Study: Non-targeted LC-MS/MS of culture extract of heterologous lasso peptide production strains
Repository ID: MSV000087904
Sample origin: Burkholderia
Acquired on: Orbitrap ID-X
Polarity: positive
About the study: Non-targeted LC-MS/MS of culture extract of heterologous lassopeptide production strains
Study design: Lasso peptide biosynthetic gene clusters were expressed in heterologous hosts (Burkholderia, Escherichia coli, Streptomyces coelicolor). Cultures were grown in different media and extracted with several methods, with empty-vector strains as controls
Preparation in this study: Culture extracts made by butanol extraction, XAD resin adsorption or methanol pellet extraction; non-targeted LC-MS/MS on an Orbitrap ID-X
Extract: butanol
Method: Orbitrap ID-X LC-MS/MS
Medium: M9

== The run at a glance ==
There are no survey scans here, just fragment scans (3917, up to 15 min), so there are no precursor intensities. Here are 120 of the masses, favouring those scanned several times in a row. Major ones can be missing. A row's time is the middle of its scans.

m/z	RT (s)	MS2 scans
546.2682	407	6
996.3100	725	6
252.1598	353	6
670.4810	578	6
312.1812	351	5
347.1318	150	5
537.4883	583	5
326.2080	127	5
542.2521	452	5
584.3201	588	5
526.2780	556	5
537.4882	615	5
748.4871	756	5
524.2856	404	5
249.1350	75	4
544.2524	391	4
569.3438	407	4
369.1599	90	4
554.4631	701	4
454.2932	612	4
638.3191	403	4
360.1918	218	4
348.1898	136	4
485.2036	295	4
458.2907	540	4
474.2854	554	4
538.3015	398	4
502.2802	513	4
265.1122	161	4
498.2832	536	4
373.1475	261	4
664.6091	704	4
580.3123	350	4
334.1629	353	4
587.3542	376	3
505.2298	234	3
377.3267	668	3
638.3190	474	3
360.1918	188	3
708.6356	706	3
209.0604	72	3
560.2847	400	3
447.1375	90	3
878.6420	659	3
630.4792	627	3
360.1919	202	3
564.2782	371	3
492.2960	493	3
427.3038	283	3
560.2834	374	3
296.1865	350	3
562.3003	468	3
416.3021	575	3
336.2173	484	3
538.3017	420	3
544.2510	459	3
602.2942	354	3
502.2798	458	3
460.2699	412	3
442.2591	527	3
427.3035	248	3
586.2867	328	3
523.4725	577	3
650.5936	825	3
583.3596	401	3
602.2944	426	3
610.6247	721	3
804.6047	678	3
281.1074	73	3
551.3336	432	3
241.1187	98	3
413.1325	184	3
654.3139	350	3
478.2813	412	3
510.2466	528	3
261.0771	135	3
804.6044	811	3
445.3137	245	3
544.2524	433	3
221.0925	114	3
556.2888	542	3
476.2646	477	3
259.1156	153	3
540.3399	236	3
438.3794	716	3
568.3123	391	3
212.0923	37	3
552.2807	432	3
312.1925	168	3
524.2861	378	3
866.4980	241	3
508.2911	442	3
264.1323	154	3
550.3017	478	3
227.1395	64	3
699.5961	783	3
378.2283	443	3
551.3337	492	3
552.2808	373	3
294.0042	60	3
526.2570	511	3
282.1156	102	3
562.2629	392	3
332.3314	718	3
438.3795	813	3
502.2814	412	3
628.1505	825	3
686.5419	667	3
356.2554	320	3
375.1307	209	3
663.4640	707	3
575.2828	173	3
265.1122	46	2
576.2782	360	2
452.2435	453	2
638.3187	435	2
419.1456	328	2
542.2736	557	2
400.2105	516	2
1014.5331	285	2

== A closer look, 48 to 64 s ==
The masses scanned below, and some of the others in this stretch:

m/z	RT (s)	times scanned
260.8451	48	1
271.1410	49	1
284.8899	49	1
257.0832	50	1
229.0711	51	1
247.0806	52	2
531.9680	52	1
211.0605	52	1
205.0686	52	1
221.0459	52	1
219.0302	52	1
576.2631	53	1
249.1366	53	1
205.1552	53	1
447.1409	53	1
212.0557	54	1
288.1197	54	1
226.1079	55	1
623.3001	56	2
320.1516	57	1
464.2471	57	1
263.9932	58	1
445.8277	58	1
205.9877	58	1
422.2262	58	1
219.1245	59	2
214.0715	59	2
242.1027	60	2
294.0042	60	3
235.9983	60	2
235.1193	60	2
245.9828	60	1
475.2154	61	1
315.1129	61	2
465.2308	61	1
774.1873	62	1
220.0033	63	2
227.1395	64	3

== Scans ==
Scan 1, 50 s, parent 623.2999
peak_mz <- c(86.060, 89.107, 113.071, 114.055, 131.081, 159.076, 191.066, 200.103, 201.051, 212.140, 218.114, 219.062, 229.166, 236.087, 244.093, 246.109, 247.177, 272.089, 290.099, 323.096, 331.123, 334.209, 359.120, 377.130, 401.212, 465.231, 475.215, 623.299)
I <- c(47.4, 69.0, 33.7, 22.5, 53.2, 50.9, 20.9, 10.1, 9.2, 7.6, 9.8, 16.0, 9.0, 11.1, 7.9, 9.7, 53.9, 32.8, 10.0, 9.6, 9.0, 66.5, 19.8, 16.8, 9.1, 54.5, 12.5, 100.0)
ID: Likely formula C23H42N8O12 ([M+H]+, ion C23H43N8O12+).
Assigned peaks:
- m/z 86.060 C4H8NO+
- m/z 89.107 C4H13N2+
- m/z 113.071 C5H9N2O+
- m/z 114.055 C5H8NO2+
- m/z 131.081 C5H11N2O2+
- m/z 159.076 C6H11N2O3+
- m/z 191.066 C6H11N2O5+
- m/z 200.103 C8H14N3O3+
- m/z 201.051 C7H9N2O5+
- m/z 212.140 C10H18N3O2+
- m/z 229.166 C10H21N4O2+
- m/z 236.087 C7H14N3O6+
- m/z 247.177 C10H23N4O3+
- m/z 334.209 C13H28N5O5+
- m/z 377.130 C13H21N4O9+
- m/z 465.231 C17H33N6O9+ (loss of C6H10N2O3)
- m/z 475.215 C18H31N6O9+ (loss of C5H12N2O3)
- m/z 623.299 C23H43N8O12+ precursor
Possible structures for C23H42N8O12 [M+H]+ (probability):
- Malleobactin X, NCCCCNC(=O)C(CCCN(O)C=O)NC(=O)C(CO)NC(=O)C(NC(=O)C(N)CCCN(O)C=O)C(O)C(=O)O 0.18
- Malleobactin B, NCCCCNC(=O)C(CCCN(O)C=O)NC(=O)C(CO)NC(=O)C(NC(=O)C(CCCNO)NC=O)C(O)C(=O)O 0.15
- other 0.67

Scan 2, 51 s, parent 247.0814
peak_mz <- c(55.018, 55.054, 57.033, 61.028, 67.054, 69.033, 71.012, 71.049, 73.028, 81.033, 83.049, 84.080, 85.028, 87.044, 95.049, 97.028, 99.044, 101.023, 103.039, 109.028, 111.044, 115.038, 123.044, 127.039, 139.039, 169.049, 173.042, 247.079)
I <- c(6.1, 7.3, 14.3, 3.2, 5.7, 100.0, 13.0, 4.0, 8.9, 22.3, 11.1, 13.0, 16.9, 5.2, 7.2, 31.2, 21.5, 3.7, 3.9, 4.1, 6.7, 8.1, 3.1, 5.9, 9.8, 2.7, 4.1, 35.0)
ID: C10H15O7+ fits the precursor's mass; [M+H]+ of C10H14O7. Structure not assigned.
Assigned peaks:
- m/z 55.018 C3H3O+ (loss of C7H12O6)
- m/z 55.054 C4H7+ (loss of C6H8O7)
- m/z 57.033 C3H5O+ (loss of C7H10O6)
- m/z 67.054 C5H7+ (loss of C5H8O7)
- m/z 69.033 C4H5O+ (loss of C6H10O6)
- m/z 71.012 C3H3O2+ (loss of C7H12O5)
- m/z 73.028 C3H5O2+ (loss of C7H10O5)
- m/z 81.033 C5H5O+ (loss of C5H10O6)
- m/z 83.049 C5H7O+ (loss of C5H8O6)
- m/z 85.028 C4H5O2+ (loss of C6H10O5)
- m/z 87.044 C4H7O2+ (loss of C6H8O5)
- m/z 95.049 C6H7O+ (loss of C4H8O6)
- m/z 97.028 C5H5O2+ (loss of C5H10O5)
- m/z 99.044 C5H7O2+ (loss of C5H8O5)
- m/z 109.028 C6H5O2+ (loss of C4H10O5)
- m/z 111.044 C6H7O2+ (loss of C4H8O5)
- m/z 127.039 C6H7O3+ (loss of C4H8O4)
- m/z 139.039 C7H7O3+ (loss of C3H8O4)
- m/z 247.079 C10H15O7+ precursor

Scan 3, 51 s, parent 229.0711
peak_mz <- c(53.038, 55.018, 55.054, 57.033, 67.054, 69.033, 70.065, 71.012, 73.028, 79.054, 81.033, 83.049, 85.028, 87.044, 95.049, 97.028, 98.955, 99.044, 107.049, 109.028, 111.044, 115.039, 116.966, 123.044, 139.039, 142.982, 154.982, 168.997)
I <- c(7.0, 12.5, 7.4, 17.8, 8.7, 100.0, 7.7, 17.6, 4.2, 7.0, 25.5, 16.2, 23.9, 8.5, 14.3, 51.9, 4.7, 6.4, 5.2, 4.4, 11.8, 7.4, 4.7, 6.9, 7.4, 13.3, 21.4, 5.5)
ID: Ion formula C10H13O6+; adduct and structure open.
Assigned peaks:
- m/z 53.038 C4H5+ (loss of C6H8O6)
- m/z 55.018 C3H3O+ (loss of C7H10O5)
- m/z 55.054 C4H7+ (loss of C6H6O6)
- m/z 57.033 C3H5O+ (loss of C7H8O5)
- m/z 67.054 C5H7+ (loss of C5H6O6)
- m/z 69.033 C4H5O+ (loss of C6H8O5)
- m/z 71.012 C3H3O2+ (loss of C7H10O4)
- m/z 73.028 C3H5O2+ (loss of C7H8O4)
- m/z 79.054 C6H7+ (loss of C4H6O6)
- m/z 81.033 C5H5O+ (loss of C5H8O5)
- m/z 83.049 C5H7O+ (loss of C5H6O5)
- m/z 85.028 C4H5O2+ (loss of C6H8O4)
- m/z 87.044 C4H7O2+ (loss of C6H6O4)
- m/z 95.049 C6H7O+ (loss of C4H6O5)
- m/z 97.028 C5H5O2+ (loss of C5H8O4)
- m/z 99.044 C5H7O2+ (loss of C5H6O4)
- m/z 107.049 C7H7O+ (loss of C3H6O5)
- m/z 109.028 C6H5O2+ (loss of C4H8O4)
- m/z 111.044 C6H7O2+ (loss of C4H6O4)
- m/z 115.039 C5H7O3+ (loss of C5H6O3)
- m/z 123.044 C7H7O2+ (loss of C3H6O4)
- m/z 139.039 C7H7O3+ (loss of C3H6O3)

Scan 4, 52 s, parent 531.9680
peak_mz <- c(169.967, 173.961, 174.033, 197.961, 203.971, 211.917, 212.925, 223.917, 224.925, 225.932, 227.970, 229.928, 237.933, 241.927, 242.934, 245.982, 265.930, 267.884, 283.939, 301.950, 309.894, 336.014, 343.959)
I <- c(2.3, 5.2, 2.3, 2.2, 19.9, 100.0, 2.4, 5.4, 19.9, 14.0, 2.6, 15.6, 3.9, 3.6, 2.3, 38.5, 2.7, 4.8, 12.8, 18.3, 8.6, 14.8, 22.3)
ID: Likely inorganic or metal-containing ion.

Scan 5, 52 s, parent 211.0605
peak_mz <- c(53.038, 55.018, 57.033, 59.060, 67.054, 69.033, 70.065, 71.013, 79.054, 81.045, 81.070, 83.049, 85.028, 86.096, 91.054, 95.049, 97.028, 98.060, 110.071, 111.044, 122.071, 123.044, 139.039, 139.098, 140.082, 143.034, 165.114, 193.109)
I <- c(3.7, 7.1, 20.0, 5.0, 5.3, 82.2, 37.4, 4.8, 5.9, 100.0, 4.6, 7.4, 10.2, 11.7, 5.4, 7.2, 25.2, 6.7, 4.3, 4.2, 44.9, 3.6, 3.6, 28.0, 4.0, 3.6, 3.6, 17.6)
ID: Low-mass fragments fit 97.028 C5H5O2+, 95.049 C6H7O+, 91.054 C7H7+, 85.028 C4H5O2+, 83.049 C5H7O+, 81.045 C4H5N2+, 79.054 C6H7+, 69.033 C4H5O+, 67.054 C5H7+, 57.033 C3H5O+, 55.018 C3H3O+.

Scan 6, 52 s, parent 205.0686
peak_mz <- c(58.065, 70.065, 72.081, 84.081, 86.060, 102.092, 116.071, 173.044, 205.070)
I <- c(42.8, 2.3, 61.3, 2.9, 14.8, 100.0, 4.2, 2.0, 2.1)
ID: Low-mass fragments fit 86.060 C4H8NO+, 58.065 C3H8N+.

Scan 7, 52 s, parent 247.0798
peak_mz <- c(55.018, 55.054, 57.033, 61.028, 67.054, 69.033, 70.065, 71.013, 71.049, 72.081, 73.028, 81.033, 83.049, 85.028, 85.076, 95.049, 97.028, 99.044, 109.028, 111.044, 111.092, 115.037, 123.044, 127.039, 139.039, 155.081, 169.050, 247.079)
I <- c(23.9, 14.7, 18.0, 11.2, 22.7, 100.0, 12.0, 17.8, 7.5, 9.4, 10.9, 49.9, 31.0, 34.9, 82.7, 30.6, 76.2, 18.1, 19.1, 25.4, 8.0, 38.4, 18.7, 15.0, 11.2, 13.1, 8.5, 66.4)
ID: Losses from the precursor: C5H8O4 to 115.037. Low-mass fragments fit 155.081 C7H11N2O2+, 139.039 C7H7O3+, 127.039 C6H7O3+, 123.044 C7H7O2+, 111.092 C6H11N2+, 111.044 C6H7O2+, 109.028 C6H5O2+, 99.044 C5H7O2+, 97.028 C5H5O2+, 95.049 C6H7O+, 85.076 C4H9N2+, 85.028 C4H5O2+, 83.049 C5H7O+, 81.033 C5H5O+, 73.028 C3H5O2+, 72.081 C4H10N+, 71.049 C4H7O+, 71.013 C3H3O2+, 70.065 C4H8N+, 69.033 C4H5O+, 67.054 C5H7+, 61.028 C2H5O2+, 57.033 C3H5O+, 55.054 C4H7+, 55.018 C3H3O+.

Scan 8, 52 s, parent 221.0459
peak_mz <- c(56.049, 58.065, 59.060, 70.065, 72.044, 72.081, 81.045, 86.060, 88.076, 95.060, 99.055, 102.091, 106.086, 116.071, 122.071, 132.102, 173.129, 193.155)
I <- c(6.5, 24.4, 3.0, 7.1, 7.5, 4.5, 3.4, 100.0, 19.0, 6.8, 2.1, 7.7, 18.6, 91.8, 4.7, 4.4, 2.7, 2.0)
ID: Low-mass fragments fit 95.060 C5H7N2+, 56.049 C3H6N+.

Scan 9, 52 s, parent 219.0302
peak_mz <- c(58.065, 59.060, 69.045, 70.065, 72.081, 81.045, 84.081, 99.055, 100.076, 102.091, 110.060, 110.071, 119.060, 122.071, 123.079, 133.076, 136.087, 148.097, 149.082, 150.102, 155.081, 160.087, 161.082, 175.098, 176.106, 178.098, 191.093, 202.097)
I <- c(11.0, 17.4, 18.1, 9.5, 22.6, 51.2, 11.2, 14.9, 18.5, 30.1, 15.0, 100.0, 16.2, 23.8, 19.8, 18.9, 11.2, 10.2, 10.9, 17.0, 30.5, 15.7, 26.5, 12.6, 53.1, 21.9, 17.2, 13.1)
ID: Low-mass fragments fit 119.060 C7H7N2+, 81.045 C4H5N2+.

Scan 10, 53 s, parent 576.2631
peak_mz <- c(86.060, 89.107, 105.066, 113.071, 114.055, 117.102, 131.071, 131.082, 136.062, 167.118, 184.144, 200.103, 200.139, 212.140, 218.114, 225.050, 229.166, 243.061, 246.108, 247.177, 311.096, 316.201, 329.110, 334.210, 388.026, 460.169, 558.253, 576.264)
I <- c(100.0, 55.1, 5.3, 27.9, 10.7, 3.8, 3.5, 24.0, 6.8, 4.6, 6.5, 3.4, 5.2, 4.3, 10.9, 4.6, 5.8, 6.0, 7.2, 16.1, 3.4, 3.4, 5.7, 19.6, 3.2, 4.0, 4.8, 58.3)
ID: Likely formula C22H37N7O11 ([M+H]+, ion C22H38N7O11+).
Assigned peaks:
- m/z 86.060 C4H8NO+
- m/z 89.107 C4H13N2+
- m/z 105.066 C3H9N2O2+
- m/z 113.071 C5H9N2O+
- m/z 114.055 C5H8NO2+
- m/z 131.082 C5H11N2O2+
- m/z 136.062 C5H6N5+
- m/z 167.118 C9H15N2O+
- m/z 184.144 C9H18N3O+
- m/z 200.139 C9H18N3O2+
- m/z 212.140 C10H18N3O2+
- m/z 225.050 C9H9N2O5+
- m/z 229.166 C10H21N4O2+
- m/z 246.108 C9H16N3O5+
- m/z 247.177 C10H23N4O3+
- m/z 329.110 C12H17N4O7+
- m/z 558.253 C22H36N7O10+ (loss of H2O)
- m/z 576.264 C22H38N7O11+ precursor

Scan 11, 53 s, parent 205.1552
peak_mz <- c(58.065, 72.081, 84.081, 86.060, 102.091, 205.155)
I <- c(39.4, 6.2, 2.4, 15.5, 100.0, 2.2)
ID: Ion formula C9H21N2O3+; adduct and structure open.
Assigned peaks:
- m/z 58.065 C3H8N+ (loss of C6H13NO3)
- m/z 72.081 C4H10N+ (loss of C5H11NO3)
- m/z 86.060 C4H8NO+ (loss of C5H13NO2)
- m/z 102.091 C5H12NO+ (loss of C4H9NO2)
- m/z 205.155 C9H21N2O3+ precursor

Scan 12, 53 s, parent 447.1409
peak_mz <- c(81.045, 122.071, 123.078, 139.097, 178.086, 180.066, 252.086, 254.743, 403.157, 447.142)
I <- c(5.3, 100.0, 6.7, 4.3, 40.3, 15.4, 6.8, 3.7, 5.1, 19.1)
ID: Low-mass fragments fit 122.071 C6H8N3+, 81.045 C4H5N2+.

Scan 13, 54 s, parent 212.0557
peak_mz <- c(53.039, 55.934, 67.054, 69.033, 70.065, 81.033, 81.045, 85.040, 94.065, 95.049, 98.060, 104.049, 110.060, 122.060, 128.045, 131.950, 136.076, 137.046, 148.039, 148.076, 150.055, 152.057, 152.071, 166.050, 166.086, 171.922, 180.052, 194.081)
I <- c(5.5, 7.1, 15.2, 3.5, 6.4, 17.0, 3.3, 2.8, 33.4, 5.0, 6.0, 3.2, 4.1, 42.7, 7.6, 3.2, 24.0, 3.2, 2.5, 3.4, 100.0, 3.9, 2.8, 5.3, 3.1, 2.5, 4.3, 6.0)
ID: Likely formula C9H9NO5 ([M+H]+, ion C9H10NO5+).
Assigned peaks:
- m/z 53.039 C4H5+ (loss of C5H5NO5)
- m/z 67.054 C5H7+ (loss of C4H3NO5)
- m/z 81.033 C5H5O+ (loss of C4H5NO4)
- m/z 94.065 C6H8N+ (loss of C3H2O5)
- m/z 95.049 C6H7O+ (loss of C3H3NO4)
- m/z 98.060 C5H8NO+ (loss of C4H2O4)
- m/z 110.060 C6H8NO+ (loss of C3H2O4)
- m/z 122.060 C7H8NO+ (loss of C2H2O4)
- m/z 150.055 C8H8NO2+ (loss of CH2O3)
- m/z 166.050 C8H8NO3+ (loss of CH2O2)

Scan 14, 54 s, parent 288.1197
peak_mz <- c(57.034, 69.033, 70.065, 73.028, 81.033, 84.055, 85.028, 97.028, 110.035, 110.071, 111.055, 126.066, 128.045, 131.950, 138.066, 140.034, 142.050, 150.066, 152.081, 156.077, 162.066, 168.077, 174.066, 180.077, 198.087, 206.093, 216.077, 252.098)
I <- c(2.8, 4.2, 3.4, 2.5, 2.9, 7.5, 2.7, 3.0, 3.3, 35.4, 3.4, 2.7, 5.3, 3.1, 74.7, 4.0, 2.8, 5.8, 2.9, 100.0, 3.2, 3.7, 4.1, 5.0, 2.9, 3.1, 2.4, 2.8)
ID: Likely formula C11H17N3O6 ([M+H]+, ion C11H18N3O6+).
Assigned peaks:
- m/z 69.033 C4H5O+
- m/z 84.055 C3H6N3+
- m/z 110.071 C5H8N3+ (loss of C6H10O6)
- m/z 128.045 C4H6N3O2+ (loss of C7H12O4)
- m/z 138.066 C6H8N3O+ (loss of C5H10O5)
- m/z 150.066 C7H8N3O+ (loss of C4H10O5)
- m/z 156.077 C6H10N3O2+ (loss of C5H8O4)
- m/z 174.066 C9H8N3O+
- m/z 180.077 C8H10N3O2+ (loss of C3H8O4)

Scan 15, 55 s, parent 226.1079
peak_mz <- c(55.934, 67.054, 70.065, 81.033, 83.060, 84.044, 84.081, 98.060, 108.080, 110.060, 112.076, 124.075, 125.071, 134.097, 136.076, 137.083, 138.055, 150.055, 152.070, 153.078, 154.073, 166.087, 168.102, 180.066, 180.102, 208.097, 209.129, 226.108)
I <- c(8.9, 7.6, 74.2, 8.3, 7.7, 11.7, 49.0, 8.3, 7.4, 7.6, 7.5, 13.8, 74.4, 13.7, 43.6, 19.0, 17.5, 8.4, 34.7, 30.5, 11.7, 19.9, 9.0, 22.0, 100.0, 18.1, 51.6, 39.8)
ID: Likely formula C11H15NO4 ([M+H]+, ion C11H16NO4+).
Assigned peaks:
- m/z 67.054 C5H7+ (loss of C6H9NO4)
- m/z 70.065 C4H8N+ (loss of C7H8O4)
- m/z 81.033 C5H5O+ (loss of C6H11NO3)
- m/z 84.044 C4H6NO+ (loss of C7H10O3)
- m/z 84.081 C5H10N+ (loss of C6H6O4)
- m/z 98.060 C5H8NO+ (loss of C6H8O3)
- m/z 108.080 C7H10N+ (loss of C4H6O4)
- m/z 110.060 C6H8NO+ (loss of C5H8O3)
- m/z 112.076 C6H10NO+ (loss of C5H6O3)
- m/z 124.075 C7H10NO+ (loss of C4H6O3)
- m/z 134.097 C9H12N+ (loss of C2H4O4)
- m/z 136.076 C8H10NO+ (loss of C3H6O3)
- m/z 137.083 C8H11NO+•
- m/z 138.055 C7H8NO2+ (loss of C4H8O2)
- m/z 150.055 C8H8NO2+ (loss of C3H8O2)
- m/z 152.070 C8H10NO2+ (loss of C3H6O2)
- m/z 153.078 C8H11NO2+•
- m/z 166.087 C9H12NO2+ (loss of C2H4O2)
- m/z 168.102 C9H14NO2+ (loss of C2H2O2)
- m/z 180.066 C9H10NO3+ (loss of C2H6O)
- m/z 180.102 C10H14NO2+ (loss of CH2O2)
- m/z 208.097 C11H14NO3+ (loss of H2O)
- m/z 226.108 C11H16NO4+ precursor
Possible structures for C11H15NO4 [M+H]+ (probability):
- CC1=CC(=O)C(N(CCO)CCO)=CC1=O 0.06
- CC1=CC2(O)OCCN(CCO)C2=CC1=O 0.04
- other 0.90

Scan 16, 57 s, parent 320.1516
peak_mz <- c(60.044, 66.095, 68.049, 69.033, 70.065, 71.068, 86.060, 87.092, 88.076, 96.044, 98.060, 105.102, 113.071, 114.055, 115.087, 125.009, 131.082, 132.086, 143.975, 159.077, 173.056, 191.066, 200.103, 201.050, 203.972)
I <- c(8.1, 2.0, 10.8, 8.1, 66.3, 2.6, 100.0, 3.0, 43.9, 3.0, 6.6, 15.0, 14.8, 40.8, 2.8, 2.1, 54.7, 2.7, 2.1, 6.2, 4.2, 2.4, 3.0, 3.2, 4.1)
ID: Low-mass fragments fit 114.055 C5H8NO2+, 113.071 C5H9N2O+, 105.102 C4H13N2O+, 98.060 C5H8NO+, 88.076 C4H10NO+, 86.060 C4H8NO+, 70.065 C4H8N+, 69.033 C4H5O+, 68.049 C4H6N+, 60.044 C2H6NO+. Commonly read as 70.065 (proline immonium), though other structures fit.

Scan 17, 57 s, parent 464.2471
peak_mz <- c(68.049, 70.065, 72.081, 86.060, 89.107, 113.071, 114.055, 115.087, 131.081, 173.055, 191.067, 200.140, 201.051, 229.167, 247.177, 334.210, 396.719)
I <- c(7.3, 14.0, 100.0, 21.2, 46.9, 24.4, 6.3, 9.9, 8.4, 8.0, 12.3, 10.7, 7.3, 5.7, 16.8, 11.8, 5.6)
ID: Low-mass fragments fit 131.081 C5H11N2O2+, 115.087 C5H11N2O+, 114.055 C5H8NO2+, 113.071 C5H9N2O+, 89.107 C4H13N2+, 86.060 C4H8NO+, 72.081 C4H10N+, 70.065 C4H8N+, 68.049 C4H6N+.

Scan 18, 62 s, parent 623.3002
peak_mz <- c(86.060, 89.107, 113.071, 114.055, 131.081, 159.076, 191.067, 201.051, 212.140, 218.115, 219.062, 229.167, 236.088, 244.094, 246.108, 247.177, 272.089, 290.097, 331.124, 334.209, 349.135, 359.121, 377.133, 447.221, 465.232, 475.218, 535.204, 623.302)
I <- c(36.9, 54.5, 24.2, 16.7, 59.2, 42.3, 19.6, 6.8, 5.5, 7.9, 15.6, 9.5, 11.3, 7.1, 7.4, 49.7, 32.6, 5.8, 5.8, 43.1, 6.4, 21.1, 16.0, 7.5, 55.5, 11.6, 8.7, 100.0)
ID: Likely formula C23H42N8O12 ([M+H]+, ion C23H43N8O12+). Class: Carboxylic acids and derivatives.
Assigned peaks:
- m/z 86.060 C4H8NO+
- m/z 89.107 C4H13N2+
- m/z 113.071 C5H9N2O+
- m/z 114.055 C5H8NO2+
- m/z 131.081 C5H11N2O2+
- m/z 159.076 C6H11N2O3+
- m/z 212.140 C10H18N3O2+
- m/z 218.115 C9H12N7+
- m/z 229.167 C10H21N4O2+
- m/z 244.094 C10H10N7O+
- m/z 246.108 C9H16N3O5+
- m/z 272.089 C11H10N7O2+
- m/z 334.209 C13H28N5O5+
- m/z 377.133 C15H23NO10+•
- m/z 623.302 C23H43N8O12+ precursor
Possible structures for C23H42N8O12 [M+H]+ (probability):
- Malleobactin X, NCCCCNC(=O)C(CCCN(O)C=O)NC(=O)C(CO)NC(=O)C(NC(=O)C(N)CCCN(O)C=O)C(O)C(=O)O 0.18
- Malleobactin B, NCCCCNC(=O)C(CCCN(O)C=O)NC(=O)C(CO)NC(=O)C(NC(=O)C(CCCNO)NC=O)C(O)C(=O)O 0.15
- other 0.67

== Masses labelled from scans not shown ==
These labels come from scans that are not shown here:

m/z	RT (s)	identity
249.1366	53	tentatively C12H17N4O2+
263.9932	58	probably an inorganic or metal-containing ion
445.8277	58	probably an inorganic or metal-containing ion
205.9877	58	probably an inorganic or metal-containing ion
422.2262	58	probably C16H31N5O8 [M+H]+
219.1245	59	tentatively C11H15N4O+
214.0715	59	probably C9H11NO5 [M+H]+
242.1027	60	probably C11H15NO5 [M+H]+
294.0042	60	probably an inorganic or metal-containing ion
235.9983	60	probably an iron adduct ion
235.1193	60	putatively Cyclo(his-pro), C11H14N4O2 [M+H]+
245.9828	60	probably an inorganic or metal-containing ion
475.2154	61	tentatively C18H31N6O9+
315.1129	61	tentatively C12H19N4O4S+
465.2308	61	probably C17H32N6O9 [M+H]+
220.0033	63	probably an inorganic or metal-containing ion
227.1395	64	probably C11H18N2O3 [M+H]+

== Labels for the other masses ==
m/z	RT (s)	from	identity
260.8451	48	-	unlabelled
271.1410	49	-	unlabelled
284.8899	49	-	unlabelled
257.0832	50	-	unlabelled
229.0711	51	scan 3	C10H13O6+
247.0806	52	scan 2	probably C10H14O7 [M+H]+
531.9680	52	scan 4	probably an inorganic or metal-containing ion
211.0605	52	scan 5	unlabelled
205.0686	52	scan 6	unlabelled
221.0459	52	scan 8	unlabelled
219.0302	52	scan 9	unlabelled
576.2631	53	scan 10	probably C22H37N7O11 [M+H]+
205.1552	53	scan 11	C9H21N2O3+
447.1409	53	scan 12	unlabelled
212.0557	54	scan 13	probably C9H9NO5 [M+H]+
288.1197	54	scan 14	probably C11H17N3O6 [M+H]+
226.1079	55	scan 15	probably C11H15NO4 [M+H]+
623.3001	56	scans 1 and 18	probably C23H42N8O12 [M+H]+
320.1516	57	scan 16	unlabelled
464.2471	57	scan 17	unlabelled
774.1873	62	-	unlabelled